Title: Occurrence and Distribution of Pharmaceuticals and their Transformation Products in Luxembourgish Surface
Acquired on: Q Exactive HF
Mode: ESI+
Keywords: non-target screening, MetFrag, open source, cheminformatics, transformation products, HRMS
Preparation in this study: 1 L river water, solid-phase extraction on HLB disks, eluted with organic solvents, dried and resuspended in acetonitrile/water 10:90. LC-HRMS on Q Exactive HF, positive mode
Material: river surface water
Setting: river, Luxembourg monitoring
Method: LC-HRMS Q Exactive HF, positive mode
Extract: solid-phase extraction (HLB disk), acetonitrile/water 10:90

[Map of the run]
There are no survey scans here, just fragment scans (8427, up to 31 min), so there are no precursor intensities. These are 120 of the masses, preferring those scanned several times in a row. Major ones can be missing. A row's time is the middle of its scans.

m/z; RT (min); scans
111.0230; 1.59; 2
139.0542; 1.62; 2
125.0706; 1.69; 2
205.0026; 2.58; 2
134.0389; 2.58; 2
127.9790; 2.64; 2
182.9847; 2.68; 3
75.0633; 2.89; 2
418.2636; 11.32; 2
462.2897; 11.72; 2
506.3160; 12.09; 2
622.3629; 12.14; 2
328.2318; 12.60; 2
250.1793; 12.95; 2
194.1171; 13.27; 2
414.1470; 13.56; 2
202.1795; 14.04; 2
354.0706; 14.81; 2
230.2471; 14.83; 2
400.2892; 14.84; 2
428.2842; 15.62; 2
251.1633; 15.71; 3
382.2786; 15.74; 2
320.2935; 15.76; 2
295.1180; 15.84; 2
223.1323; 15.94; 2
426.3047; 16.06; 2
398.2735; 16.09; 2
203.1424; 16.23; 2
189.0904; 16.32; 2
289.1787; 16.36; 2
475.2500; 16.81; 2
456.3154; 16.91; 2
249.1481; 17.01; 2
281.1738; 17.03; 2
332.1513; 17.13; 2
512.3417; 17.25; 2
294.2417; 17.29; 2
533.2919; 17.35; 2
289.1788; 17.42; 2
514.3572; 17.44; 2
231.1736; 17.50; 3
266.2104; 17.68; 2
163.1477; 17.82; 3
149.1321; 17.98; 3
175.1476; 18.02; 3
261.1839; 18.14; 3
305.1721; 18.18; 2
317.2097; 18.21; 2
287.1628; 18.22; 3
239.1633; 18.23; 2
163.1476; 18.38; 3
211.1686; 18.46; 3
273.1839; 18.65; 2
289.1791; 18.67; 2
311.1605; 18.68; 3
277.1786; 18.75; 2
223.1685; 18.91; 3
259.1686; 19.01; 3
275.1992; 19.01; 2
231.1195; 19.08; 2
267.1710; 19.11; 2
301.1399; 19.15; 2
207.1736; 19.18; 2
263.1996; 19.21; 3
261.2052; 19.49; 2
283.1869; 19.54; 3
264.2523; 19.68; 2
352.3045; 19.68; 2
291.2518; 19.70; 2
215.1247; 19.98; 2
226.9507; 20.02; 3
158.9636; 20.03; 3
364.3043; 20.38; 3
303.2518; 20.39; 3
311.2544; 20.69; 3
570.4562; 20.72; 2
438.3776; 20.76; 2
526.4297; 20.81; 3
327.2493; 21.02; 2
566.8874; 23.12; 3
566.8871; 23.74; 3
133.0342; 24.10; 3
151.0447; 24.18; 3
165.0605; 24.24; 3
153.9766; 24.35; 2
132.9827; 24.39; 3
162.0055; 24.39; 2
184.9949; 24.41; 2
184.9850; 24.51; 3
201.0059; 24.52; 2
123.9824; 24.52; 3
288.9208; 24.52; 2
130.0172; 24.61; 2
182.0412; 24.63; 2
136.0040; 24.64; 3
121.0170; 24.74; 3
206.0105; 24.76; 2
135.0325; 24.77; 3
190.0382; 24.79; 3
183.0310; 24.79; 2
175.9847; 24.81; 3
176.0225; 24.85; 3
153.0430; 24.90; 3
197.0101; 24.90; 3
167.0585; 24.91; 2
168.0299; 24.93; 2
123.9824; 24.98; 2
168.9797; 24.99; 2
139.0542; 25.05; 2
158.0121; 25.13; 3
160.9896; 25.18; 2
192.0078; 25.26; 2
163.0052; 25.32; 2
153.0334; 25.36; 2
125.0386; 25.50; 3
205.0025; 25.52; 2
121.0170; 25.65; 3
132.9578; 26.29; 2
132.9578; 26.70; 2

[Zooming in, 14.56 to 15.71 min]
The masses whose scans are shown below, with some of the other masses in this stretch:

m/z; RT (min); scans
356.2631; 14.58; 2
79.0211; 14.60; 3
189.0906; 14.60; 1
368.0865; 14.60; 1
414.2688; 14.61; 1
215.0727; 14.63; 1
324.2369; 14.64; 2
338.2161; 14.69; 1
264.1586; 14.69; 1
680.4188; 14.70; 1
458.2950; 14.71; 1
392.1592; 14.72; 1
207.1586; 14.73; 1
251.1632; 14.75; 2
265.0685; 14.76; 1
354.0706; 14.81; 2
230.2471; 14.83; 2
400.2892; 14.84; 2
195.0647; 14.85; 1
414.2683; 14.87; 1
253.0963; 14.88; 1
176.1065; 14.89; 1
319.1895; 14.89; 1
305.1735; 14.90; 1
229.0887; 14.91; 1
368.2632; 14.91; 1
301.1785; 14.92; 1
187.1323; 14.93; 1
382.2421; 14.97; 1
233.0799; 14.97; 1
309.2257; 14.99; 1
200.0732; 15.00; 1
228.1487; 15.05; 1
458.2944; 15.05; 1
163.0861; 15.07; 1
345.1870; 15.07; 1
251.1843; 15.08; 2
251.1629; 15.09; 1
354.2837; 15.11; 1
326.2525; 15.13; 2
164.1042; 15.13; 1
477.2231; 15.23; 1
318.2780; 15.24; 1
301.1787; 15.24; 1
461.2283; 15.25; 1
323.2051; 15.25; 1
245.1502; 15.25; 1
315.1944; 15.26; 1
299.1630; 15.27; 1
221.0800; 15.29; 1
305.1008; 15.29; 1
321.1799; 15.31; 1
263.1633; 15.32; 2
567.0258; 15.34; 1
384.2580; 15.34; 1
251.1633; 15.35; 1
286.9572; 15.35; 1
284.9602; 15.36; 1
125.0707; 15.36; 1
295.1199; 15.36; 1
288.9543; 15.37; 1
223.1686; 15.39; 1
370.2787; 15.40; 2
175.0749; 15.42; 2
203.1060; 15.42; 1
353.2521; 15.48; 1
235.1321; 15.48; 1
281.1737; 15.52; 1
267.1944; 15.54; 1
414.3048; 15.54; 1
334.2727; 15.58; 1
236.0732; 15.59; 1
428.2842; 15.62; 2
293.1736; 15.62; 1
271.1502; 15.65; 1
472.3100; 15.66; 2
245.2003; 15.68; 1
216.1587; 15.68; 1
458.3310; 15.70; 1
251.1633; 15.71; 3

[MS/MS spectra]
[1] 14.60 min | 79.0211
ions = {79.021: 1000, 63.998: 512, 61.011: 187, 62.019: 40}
C2H6OS, seen as [M+H]+; assigned to Dimethyl sulfoxide, C[S+](C)[O-]. Confidence 0.90.
Structure candidates for C2H6OS [M+H]+, most likely first: 90% Dimethyl sulfoxide, C[S+](C)[O-]; 10% other
Peak assignments: m/z 79.021 precursor; m/z 61.011 C2H5S+ (loss of H2O)

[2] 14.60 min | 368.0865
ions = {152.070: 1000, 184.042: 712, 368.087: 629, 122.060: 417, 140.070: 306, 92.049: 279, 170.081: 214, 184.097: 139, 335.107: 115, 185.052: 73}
Putatively Pantoprazole sulfide (C16H15F2N3O3S, [M+H]+): COc1ccnc(CSc2nc3cc(OC(F)F)ccc3[nH]2)c1OC.
Peak assignments: m/z 368.087 precursor; m/z 335.107 C16H15F2N3O3+•; m/z 152.070 C8H10NO2+ (piece *Cc1nccc(OC)c1OC); m/z 122.060 C7H8NO+; m/z 92.049 C6H6N+

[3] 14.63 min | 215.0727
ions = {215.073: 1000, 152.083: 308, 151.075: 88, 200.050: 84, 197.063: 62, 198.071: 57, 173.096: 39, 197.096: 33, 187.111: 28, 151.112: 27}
C10H15O3S+; most likely C10H14O3S as [M+H]+. No structure assigned. Confidence 0.99.
Structure candidates for C10H14O3S [M+H]+, most likely first: 17% Tolmesoxide, COc1cc(C)c([S+](C)[O-])cc1OC; 83% other
Peak assignments: m/z 215.073 precursor; m/z 200.050 C9H12O3S+•; m/z 198.071 C10H14O2S+•; m/z 197.063 C10H13O2S+ (loss of H2O); m/z 152.083 C9H12O2+•; m/z 151.112 C10H15O+ (loss of O2S); m/z 151.075 C9H11O2+ (loss of CH4OS)

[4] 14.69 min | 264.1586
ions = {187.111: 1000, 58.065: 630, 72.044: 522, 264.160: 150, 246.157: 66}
The ion is C15H22NO3+. Confidence 1.00.
Peak assignments: m/z 264.160 precursor; m/z 187.111 C13H15O+ (loss of C2H7NO2); m/z 72.044 C3H6NO+; m/z 58.065 C3H8N+

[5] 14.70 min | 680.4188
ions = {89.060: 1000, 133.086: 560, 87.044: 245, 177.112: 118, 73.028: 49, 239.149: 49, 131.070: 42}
Formula candidates: C33H62NO13+ 0.12. Fragments with one fitting formula: 89.060 C4H9O2+, 87.044 C4H7O2+. Possible markers: 89.060 (polyethylene glycol unit).

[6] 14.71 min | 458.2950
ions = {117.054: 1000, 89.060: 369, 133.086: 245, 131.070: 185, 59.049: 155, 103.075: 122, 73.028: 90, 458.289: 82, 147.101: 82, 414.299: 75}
C20H44NO10+; most likely C20H40O10 as [M+NH4]+. No structure assigned. Confidence 0.96. Class: Carboxylic acids and derivatives.
Structure candidates for C20H40O10 [M+NH4]+, most likely first: 24% CCOC(=O)CCOCCOCCOCCOCCOCCOCCOCCOC; 14% COC(=O)COCCOCCOCCOCCOCCOCCOCCOC(C)C; 62% other
Peak assignments: m/z 147.101 C7H15O3+; m/z 133.086 C6H13O3+; m/z 131.070 C6H11O3+; m/z 117.054 C5H9O3+; m/z 103.075 C5H11O2+; m/z 89.060 C4H9O2+; m/z 73.028 C3H5O2+; m/z 59.049 C3H7O+

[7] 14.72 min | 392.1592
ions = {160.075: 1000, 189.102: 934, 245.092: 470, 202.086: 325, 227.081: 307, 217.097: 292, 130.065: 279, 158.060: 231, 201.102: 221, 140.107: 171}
C22H22N3O4+; most likely C22H21N3O4 as [M+H]+. No structure assigned. Confidence 0.95.
Structure candidates for C22H21N3O4 [M+H]+, most likely first: 23% N#CCCOc1ccc(C2OC(c3c[nH]c4ccccc34)C(=O)NC2CO)cc1; 13% N#CCCOc1ccc(C(O)C2COC(c3c[nH]c4ccccc34)C(=O)N2)cc1; 64% other
Peak assignments: m/z 245.092 C13H13N2O3+; m/z 227.081 C13H11N2O2+; m/z 217.097 C12H13N2O2+; m/z 202.086 C12H12NO2+; m/z 201.102 C12H13N2O+; m/z 189.102 C11H13N2O+; m/z 160.075 C10H10NO+; m/z 158.060 C10H8NO+; m/z 140.107 C8H14NO+; m/z 130.065 C9H8N+

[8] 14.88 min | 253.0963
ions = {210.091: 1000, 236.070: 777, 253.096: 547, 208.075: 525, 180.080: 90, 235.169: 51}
C15H13N2O2+; most likely C15H12N2O2 as [M+H]+. No structure assigned. Confidence 1.00. Class: Benzazepines.
Peak assignments: m/z 253.096 precursor; m/z 236.070 C15H10NO2+ (loss of NH3); m/z 210.091 C14H12NO+ (loss of HNCO); m/z 208.075 C14H10NO+ (loss of CH3NO); m/z 180.080 C13H10N+ (loss of C2H3NO2)

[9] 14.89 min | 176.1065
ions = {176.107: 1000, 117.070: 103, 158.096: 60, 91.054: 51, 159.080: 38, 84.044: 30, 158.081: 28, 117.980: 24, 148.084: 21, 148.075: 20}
Ion formula probably C11H14NO+. This ion alone may not settle the call. Confidence 0.61.
Peak assignments: m/z 176.107 precursor; m/z 159.080 C11H11O+ (loss of NH3); m/z 158.096 C11H12N+ (loss of H2O); m/z 148.075 C9H10NO+ (loss of C2H4); m/z 117.070 C9H9+ (loss of C2H5NO); m/z 91.054 C7H7+ (loss of C4H7NO); m/z 84.044 C4H6NO+ (loss of C7H8)

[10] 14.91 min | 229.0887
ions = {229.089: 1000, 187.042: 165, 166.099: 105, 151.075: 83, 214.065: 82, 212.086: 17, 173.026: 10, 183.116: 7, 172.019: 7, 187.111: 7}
C11H17O3S+; most likely C11H16O3S as [M+H]+. No structure assigned. Confidence 0.93.
Peak assignments: m/z 229.089 precursor; m/z 214.065 C10H14O3S+•; m/z 212.086 C11H16O2S+•; m/z 187.042 C8H11O3S+ (loss of C3H6); m/z 173.026 C7H9O3S+ (loss of C4H8); m/z 166.099 C10H14O2+•; m/z 151.075 C9H11O2+ (loss of C2H6OS)

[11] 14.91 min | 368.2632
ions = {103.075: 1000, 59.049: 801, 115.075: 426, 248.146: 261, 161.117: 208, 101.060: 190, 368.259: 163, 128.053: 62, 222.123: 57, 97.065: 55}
C17H38NO7+; most likely C17H34O7 as [M+NH4]+. No structure assigned. Confidence 0.95.
Peak assignments: m/z 161.117 C8H17O3+; m/z 115.075 C6H11O2+; m/z 103.075 C5H11O2+; m/z 101.060 C5H9O2+; m/z 97.065 C6H9O+; m/z 59.049 C3H7O+

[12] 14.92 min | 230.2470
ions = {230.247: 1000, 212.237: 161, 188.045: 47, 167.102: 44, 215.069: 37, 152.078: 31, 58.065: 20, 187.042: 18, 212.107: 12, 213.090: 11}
C14H32NO+; most likely C14H31NO as [M+H]+. No structure assigned. Confidence 0.80.
Peak assignments: m/z 230.247 precursor; m/z 212.237 C14H30N+ (loss of H2O); m/z 58.065 C3H8N+

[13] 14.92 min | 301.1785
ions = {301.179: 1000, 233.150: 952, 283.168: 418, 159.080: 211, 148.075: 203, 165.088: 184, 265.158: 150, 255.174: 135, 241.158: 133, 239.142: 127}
Ion formula probably C19H25O3+.

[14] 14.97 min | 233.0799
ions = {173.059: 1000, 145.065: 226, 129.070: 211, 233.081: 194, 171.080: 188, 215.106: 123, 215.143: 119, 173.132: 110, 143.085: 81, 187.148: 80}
The ion is C13H13O4+. Confidence 0.96.
Peak assignments: m/z 233.081 precursor; m/z 173.059 C11H9O2+ (loss of C2H4O2); m/z 171.080 C12H11O+ (loss of CH2O3); m/z 145.065 C10H9O+ (loss of C3H4O3); m/z 143.085 C11H11+ (loss of C2H2O4); m/z 129.070 C10H9+

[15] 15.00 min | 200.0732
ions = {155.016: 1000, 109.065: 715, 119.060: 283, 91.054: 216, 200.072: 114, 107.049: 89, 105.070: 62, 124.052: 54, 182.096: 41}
The ion is C9H14NO2S+. Confidence 1.00. Class: Benzene and substituted derivatives.
Peak assignments: m/z 200.072 precursor; m/z 155.016 C7H7O2S+ (loss of C2H7N); m/z 109.065 C7H9O+ (loss of C2H5NOS); m/z 107.049 C7H7O+ (loss of C2H7NOS); m/z 105.070 C8H9+ (loss of CH5NO2S); m/z 91.054 C7H7+

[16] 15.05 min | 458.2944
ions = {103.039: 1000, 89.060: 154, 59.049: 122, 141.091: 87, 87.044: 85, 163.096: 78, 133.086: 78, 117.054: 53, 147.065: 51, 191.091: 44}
C20H44NO10+; most likely C20H40O10 as [M+NH4]+. No structure assigned. Confidence 0.96.
Structure candidates for C20H40O10 [M+NH4]+, most likely first: 44% CC(C)(C)OC(=O)COCCOCCOCCOCCOCCOCCOCCO; 4% CCCCOC(=O)COCCOCCOCCOCCOCCOCCOCCO; 52% other
Peak assignments: m/z 191.091 C8H15O5+; m/z 163.096 C7H15O4+; m/z 147.065 C6H11O4+; m/z 141.091 C8H13O2+; m/z 133.086 C6H13O3+; m/z 117.054 C5H9O3+; m/z 103.039 C4H7O3+; m/z 89.060 C4H9O2+; m/z 87.044 C4H7O2+; m/z 59.049 C3H7O+

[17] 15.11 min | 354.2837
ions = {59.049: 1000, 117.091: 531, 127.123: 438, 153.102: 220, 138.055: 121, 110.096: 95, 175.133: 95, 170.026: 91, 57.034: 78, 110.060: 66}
C17H40NO6+; most likely C17H36O6 as [M+NH4]+. No structure assigned. This scan alone may not settle the call. Confidence 0.89.
Structure candidates for C17H36O6 [M+NH4]+, most likely first: 41% CCOCC(C)OCC(C)OCC(C)OCC(C)OCC(C)O; 27% CCOC(C)COC(C)COC(C)COC(C)COC(C)CO; 32% other
Peak assignments: m/z 175.133 C9H19O3+; m/z 117.091 C6H13O2+; m/z 59.049 C3H7O+; m/z 57.034 C3H5O+

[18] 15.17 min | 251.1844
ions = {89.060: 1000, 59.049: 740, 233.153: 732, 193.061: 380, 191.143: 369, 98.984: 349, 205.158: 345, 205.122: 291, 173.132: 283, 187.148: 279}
Ion formula probably C12H27O5+.

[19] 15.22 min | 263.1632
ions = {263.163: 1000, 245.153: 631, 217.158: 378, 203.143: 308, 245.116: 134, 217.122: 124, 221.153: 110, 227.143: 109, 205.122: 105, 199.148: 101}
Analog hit: parthenolide | C=C1C(=O)OC2C1CCC(C)=CCCC1(C)OC21 | [M+H]+ | delta +14.0157 | +CH2. 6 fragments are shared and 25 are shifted. That gives C16H22O3 ([M+H]+). The formula is firmer than the structure.
Peak assignments: m/z 263.163 precursor; m/z 245.153 C16H21O2+ (loss of H2O); m/z 227.143 C16H19O+ (loss of 2 H2O); m/z 217.158 C15H21O+ (loss of CH2O2); m/z 217.122 C14H17O2+ (loss of C2H6O); m/z 205.122 C13H17O2+ (loss of C3H6O); m/z 203.143 C14H19O+ (loss of C2H4O2); m/z 199.148 C15H19+ (loss of CH2O2 + H2O)

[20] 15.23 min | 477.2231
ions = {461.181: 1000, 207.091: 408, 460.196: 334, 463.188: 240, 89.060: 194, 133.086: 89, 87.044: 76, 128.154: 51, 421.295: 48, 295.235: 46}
Precursor loses NH3 to 460.196. Fragments with one fitting formula: 133.086 C6H13O3+, 89.060 C4H9O2+, 87.044 C4H7O2+. Possible markers: 89.060 (polyethylene glycol unit).

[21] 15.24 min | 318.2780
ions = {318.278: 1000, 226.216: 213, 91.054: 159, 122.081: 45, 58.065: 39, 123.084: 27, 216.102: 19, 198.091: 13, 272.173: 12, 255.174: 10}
Ion formula probably C21H36NO+. This scan alone may not settle the call. Confidence 0.76.
Peak assignments: m/z 318.278 precursor; m/z 226.216 C14H28NO+ (loss of C7H8); m/z 91.054 C7H7+; m/z 58.065 C3H8N+

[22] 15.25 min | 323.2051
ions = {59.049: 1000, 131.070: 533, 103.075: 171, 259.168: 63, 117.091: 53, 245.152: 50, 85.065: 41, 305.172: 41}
C15H31O7+; most likely C15H30O7 as [M+H]+. No structure assigned. Confidence 0.94. Class: Organooxygen compounds.
Structure candidates for C15H30O7 [M+H]+, most likely first: 16% CC(O)COC(C)COC(C)COC(C)COC(C)C(=O)O (in silico); 3% CC(O)COC(C)COC(C)COC(C)COCCC(=O)O; 81% other
Peak assignments: m/z 131.070 C6H11O3+; m/z 117.091 C6H13O2+; m/z 103.075 C5H11O2+; m/z 85.065 C5H9O+; m/z 59.049 C3H7O+

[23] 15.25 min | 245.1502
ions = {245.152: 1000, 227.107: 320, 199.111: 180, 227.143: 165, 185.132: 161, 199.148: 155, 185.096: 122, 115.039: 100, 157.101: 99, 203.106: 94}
Ion formula probably C16H21O2+. Confidence 0.85.
Peak assignments: m/z 245.152 precursor; m/z 227.143 C16H19O+ (loss of H2O); m/z 203.106 C13H15O2+ (loss of C3H6); m/z 199.148 C15H19+ (loss of CH2O2); m/z 199.111 C14H15O+ (loss of C2H6O); m/z 185.132 C14H17+ (loss of C2H4O2); m/z 185.096 C13H13O+ (loss of C3H8O); m/z 157.101 C12H13+ (loss of C4H8O2)

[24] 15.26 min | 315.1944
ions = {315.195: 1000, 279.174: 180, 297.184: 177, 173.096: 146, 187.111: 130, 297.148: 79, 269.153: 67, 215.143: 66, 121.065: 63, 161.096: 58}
The ion is C20H27O3+. Confidence 0.99.
Peak assignments: m/z 315.195 precursor; m/z 297.184 C20H25O2+ (loss of H2O); m/z 279.174 C20H23O+ (loss of 2 H2O); m/z 269.153 C18H21O2+ (loss of C2H6O); m/z 215.143 C15H19O+; m/z 187.111 C13H15O+; m/z 173.096 C12H13O+; m/z 161.096 C11H13O+; m/z 121.065 C8H9O+

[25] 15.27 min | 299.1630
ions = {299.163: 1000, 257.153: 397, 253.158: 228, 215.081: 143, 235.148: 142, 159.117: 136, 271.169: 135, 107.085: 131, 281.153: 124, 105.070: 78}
The ion is C19H23O3+. Confidence 0.95.
Peak assignments: m/z 299.163 precursor; m/z 281.153 C19H21O2+ (loss of H2O); m/z 271.169 C18H23O2+ (loss of CO); m/z 257.153 C17H21O2+ (loss of C2H2O); m/z 253.158 C18H21O+ (loss of CH2O2); m/z 235.148 C18H19+ (loss of CH2O2 + H2O); m/z 159.117 C12H15+; m/z 107.085 C8H11+; m/z 105.070 C8H9+

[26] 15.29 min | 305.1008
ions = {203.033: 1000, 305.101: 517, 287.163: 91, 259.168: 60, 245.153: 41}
[M+H]+ of C16H16O6; a weak lead is Oxypeucedanin, CC(C)(O)C(O)COc1c2ccoc2cc2oc(=O)ccc12 or something close to it. Confidence 0.62.
Structure candidates for C16H16O6 [M+H]+, most likely first: 18% Oxypeucedanin, CC(C)(O)C(O)COc1c2ccoc2cc2oc(=O)ccc12; 82% other
Peak assignments: m/z 305.101 precursor; m/z 203.033 C11H7O4+

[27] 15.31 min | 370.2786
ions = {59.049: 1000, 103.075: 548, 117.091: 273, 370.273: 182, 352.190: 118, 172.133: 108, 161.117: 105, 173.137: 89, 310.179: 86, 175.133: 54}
C17H40NO7+; most likely C17H36O7 as [M+NH4]+. No structure assigned. Confidence 0.95. Class: Organooxygen compounds.
Structure candidates for C17H36O7 [M+NH4]+, most likely first: 10% CC(O)COC(C)COC(C)COC(C)COC(C)COCCO (in silico); 3% CC(CO)OCC(C)OCC(C)OCC(C)OCC(C)OCCO (in silico); 87% other
Peak assignments: m/z 175.133 C9H19O3+; m/z 172.133 C9H18NO2+; m/z 161.117 C8H17O3+; m/z 117.091 C6H13O2+; m/z 103.075 C5H11O2+; m/z 59.049 C3H7O+

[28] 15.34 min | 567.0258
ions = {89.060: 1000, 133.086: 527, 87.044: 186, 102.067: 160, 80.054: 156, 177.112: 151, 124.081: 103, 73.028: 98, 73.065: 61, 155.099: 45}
Fragments with one fitting formula: 89.060 C4H9O2+, 87.044 C4H7O2+, 73.028 C3H5O2+. Possible markers: 89.060 (polyethylene glycol unit).

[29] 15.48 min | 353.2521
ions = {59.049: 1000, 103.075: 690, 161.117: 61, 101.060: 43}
Elutes with scan 27, and the two masses fit one molecule, C17H36O7, as [M+NH4]+ there and [M+H]+ here. The ion is then C17H37O7+.
Structure candidates for C17H36O7 [M+H]+, most likely first: 6% CC(O)COC(C)COC(C)COC(C)COC(C)COCCO (in silico); 5% CC(CO)OCC(C)OCC(C)OCC(C)OCC(C)OCCO (in silico); 89% other
Peak assignments: m/z 161.117 C8H17O3+; m/z 103.075 C5H11O2+; m/z 101.060 C5H9O2+; m/z 59.049 C3H7O+

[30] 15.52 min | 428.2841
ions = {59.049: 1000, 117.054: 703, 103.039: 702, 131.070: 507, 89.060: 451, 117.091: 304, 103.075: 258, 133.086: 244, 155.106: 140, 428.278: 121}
C19H42NO9+; most likely C19H38O9 as [M+NH4]+. No structure assigned. Confidence 0.92.
Peak assignments: m/z 155.106 C9H15O2+; m/z 133.086 C6H13O3+; m/z 131.070 C6H11O3+; m/z 117.091 C6H13O2+; m/z 117.054 C5H9O3+; m/z 103.075 C5H11O2+; m/z 103.039 C4H7O3+; m/z 89.060 C4H9O2+; m/z 59.049 C3H7O+

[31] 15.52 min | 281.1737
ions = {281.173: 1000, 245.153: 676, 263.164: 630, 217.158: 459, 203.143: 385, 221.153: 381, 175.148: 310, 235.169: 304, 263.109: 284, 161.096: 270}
The ion is C16H25O4+. Confidence 1.00.
Peak assignments: m/z 281.173 precursor; m/z 263.164 C16H23O3+ (loss of H2O); m/z 245.153 C16H21O2+ (loss of 2 H2O); m/z 235.169 C15H23O2+ (loss of CH2O2); m/z 221.153 C14H21O2+ (loss of C2H4O2); m/z 217.158 C15H21O+ (loss of CH2O2 + H2O); m/z 203.143 C14H19O+ (loss of C2H6O3); m/z 175.148 C13H19+; m/z 161.096 C11H13O+

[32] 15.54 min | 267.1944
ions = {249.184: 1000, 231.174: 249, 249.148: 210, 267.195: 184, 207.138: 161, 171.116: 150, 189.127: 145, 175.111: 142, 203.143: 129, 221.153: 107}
C16H27O3+; most likely C16H26O3 as [M+H]+. No structure assigned. Confidence 0.84.
Peak assignments: m/z 267.195 precursor; m/z 249.184 C16H25O2+ (loss of H2O); m/z 231.174 C16H23O+ (loss of 2 H2O); m/z 221.153 C14H21O2+ (loss of C2H6O); m/z 207.138 C13H19O2+ (loss of C3H8O); m/z 203.143 C14H19O+; m/z 189.127 C13H17O+; m/z 171.116 C13H15+

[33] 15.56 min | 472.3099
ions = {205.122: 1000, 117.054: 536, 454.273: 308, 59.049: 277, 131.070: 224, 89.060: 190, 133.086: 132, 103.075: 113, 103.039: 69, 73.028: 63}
C21H46NO10+; most likely C21H42O10 as [M+NH4]+. No structure assigned. Confidence 0.99.
Peak assignments: m/z 205.122 C13H17O2+; m/z 133.086 C6H13O3+; m/z 131.070 C6H11O3+; m/z 117.054 C5H9O3+; m/z 103.075 C5H11O2+; m/z 103.039 C4H7O3+; m/z 89.060 C4H9O2+; m/z 73.028 C3H5O2+; m/z 59.049 C3H7O+

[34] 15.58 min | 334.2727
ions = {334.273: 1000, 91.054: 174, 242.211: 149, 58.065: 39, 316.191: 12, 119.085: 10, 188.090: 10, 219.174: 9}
C21H36NO2+; most likely C21H36NO2 as [M]+. No structure assigned. Confidence 0.98. Class: Benzene and substituted derivatives.
Structure candidates for C21H36NO2 [M]+, most likely first: 20% C[N+](C)(CCCCCCCCCCCC(=O)O)Cc1ccccc1 (in silico); 80% other
Peak assignments: m/z 334.273 precursor; m/z 242.211 C14H28NO2+ (loss of C7H8); m/z 219.174 C15H23O+; m/z 119.085 C9H11+; m/z 91.054 C7H7+; m/z 58.065 C3H8N+

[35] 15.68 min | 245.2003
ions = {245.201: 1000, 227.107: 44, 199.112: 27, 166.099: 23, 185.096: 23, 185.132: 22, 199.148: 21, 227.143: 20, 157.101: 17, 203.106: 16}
Fragments with one fitting formula: 157.101 C12H13+.

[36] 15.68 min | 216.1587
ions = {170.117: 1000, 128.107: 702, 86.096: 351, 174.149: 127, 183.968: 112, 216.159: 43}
C11H21NO3, seen as [M+H]+; assigned to Ethyl 3-(N-butylacetamido)propionate, CCCCN(CCC(=O)OCC)C(C)=O. Confidence 0.95. Class: Carboxylic acids and derivatives.
Structure candidates for C11H21NO3 [M+H]+, most likely first: 95% Ethyl 3-(N-butylacetamido)propionate, CCCCN(CCC(=O)OCC)C(C)=O; 5% other
Peak assignments: m/z 216.159 precursor; m/z 174.149 C9H20NO2+ (loss of C2H2O); m/z 170.117 C9H16NO2+ (loss of C2H6O); m/z 128.107 C7H14NO+ (piece *CN(CCCC)C(C)=O); m/z 86.096 C5H12N+

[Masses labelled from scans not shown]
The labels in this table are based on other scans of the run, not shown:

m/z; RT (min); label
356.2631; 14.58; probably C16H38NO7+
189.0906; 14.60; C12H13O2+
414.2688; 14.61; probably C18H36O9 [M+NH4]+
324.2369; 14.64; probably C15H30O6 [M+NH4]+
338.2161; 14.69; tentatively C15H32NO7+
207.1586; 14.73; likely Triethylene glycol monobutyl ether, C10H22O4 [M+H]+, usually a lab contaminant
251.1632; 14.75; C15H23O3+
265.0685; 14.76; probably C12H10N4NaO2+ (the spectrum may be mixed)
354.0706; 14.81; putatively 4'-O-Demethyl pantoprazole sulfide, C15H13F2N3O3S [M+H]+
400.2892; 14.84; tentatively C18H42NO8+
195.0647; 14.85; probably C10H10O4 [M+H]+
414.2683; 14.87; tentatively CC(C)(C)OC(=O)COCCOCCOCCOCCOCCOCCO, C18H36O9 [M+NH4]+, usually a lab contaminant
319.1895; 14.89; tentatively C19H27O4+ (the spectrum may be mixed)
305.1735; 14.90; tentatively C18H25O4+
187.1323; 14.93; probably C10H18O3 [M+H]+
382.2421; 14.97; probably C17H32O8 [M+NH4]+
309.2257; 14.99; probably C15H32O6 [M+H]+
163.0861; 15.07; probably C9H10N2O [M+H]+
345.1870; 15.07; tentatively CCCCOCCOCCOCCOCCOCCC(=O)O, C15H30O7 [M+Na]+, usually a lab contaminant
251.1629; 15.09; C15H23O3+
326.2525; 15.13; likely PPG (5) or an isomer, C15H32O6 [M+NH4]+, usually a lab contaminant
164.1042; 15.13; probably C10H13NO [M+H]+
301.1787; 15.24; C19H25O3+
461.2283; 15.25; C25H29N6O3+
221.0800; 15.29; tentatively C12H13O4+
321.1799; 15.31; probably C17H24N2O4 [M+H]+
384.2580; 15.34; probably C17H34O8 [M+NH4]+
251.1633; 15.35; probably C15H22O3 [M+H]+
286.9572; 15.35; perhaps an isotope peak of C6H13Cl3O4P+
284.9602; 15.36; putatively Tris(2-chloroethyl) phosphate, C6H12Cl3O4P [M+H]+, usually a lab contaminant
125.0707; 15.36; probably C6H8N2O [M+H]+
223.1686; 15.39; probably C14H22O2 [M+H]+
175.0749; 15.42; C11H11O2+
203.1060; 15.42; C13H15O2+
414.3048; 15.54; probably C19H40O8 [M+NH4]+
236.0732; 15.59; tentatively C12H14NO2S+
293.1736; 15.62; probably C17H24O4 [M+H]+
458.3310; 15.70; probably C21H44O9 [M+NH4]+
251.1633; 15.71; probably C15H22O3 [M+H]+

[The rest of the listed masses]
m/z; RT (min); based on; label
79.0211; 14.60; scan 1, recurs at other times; Dimethyl sulfoxide, C2H6OS [M+H]+, usually a lab contaminant (perhaps background, or a peak's tail)
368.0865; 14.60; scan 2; putatively Pantoprazole sulfide, C16H15F2N3O3S [M+H]+
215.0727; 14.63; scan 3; probably C10H14O3S [M+H]+
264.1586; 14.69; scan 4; C15H22NO3+
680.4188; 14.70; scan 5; no label
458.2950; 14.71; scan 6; probably C20H40O10 [M+NH4]+
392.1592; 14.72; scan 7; probably C22H21N3O4 [M+H]+
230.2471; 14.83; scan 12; probably C14H31NO [M+H]+
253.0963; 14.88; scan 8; probably C15H12N2O2 [M+H]+
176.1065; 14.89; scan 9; tentatively C11H14NO+
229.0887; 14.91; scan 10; probably C11H16O3S [M+H]+
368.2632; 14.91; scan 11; probably C17H34O7 [M+NH4]+
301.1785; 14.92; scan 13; tentatively C19H25O3+
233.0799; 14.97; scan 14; C13H13O4+
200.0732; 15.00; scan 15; C9H14NO2S+
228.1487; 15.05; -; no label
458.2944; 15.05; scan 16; probably C20H40O10 [M+NH4]+
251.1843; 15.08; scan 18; tentatively C12H27O5+
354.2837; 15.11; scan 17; probably C17H36O6 [M+NH4]+
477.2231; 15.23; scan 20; no label
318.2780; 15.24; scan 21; tentatively C21H36NO+
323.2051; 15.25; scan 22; probably C15H30O7 [M+H]+
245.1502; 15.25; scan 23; tentatively C16H21O2+
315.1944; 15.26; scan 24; C20H27O3+
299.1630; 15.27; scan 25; C19H23O3+
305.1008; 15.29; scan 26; tentatively Oxypeucedanin or an isomer, C16H16O6 [M+H]+
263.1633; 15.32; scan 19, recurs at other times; probably C16H22O3 [M+H]+ (perhaps background, or a peak's tail)
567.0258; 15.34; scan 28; no label
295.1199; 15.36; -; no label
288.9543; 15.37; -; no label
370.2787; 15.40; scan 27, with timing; probably [M+NH4]+ of the molecule that gives 353.2521 (C17H36O7)
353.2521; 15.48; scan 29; probably C17H36O7 [M+H]+
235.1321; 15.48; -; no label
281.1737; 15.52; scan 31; C16H25O4+
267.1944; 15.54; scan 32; probably C16H26O3 [M+H]+
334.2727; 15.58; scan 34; probably C21H36NO2 [M]+
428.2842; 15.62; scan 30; probably C19H38O9 [M+NH4]+
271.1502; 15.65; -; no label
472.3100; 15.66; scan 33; probably C21H42O10 [M+NH4]+
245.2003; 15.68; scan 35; no label
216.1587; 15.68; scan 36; Ethyl 3-(N-butylacetamido)propionate, C11H21NO3 [M+H]+

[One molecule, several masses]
- At 15.48 min, 2 masses probably come from one molecule, C17H36O7: 353.2521 [M+H]+ and 370.2787 [M+NH4]+.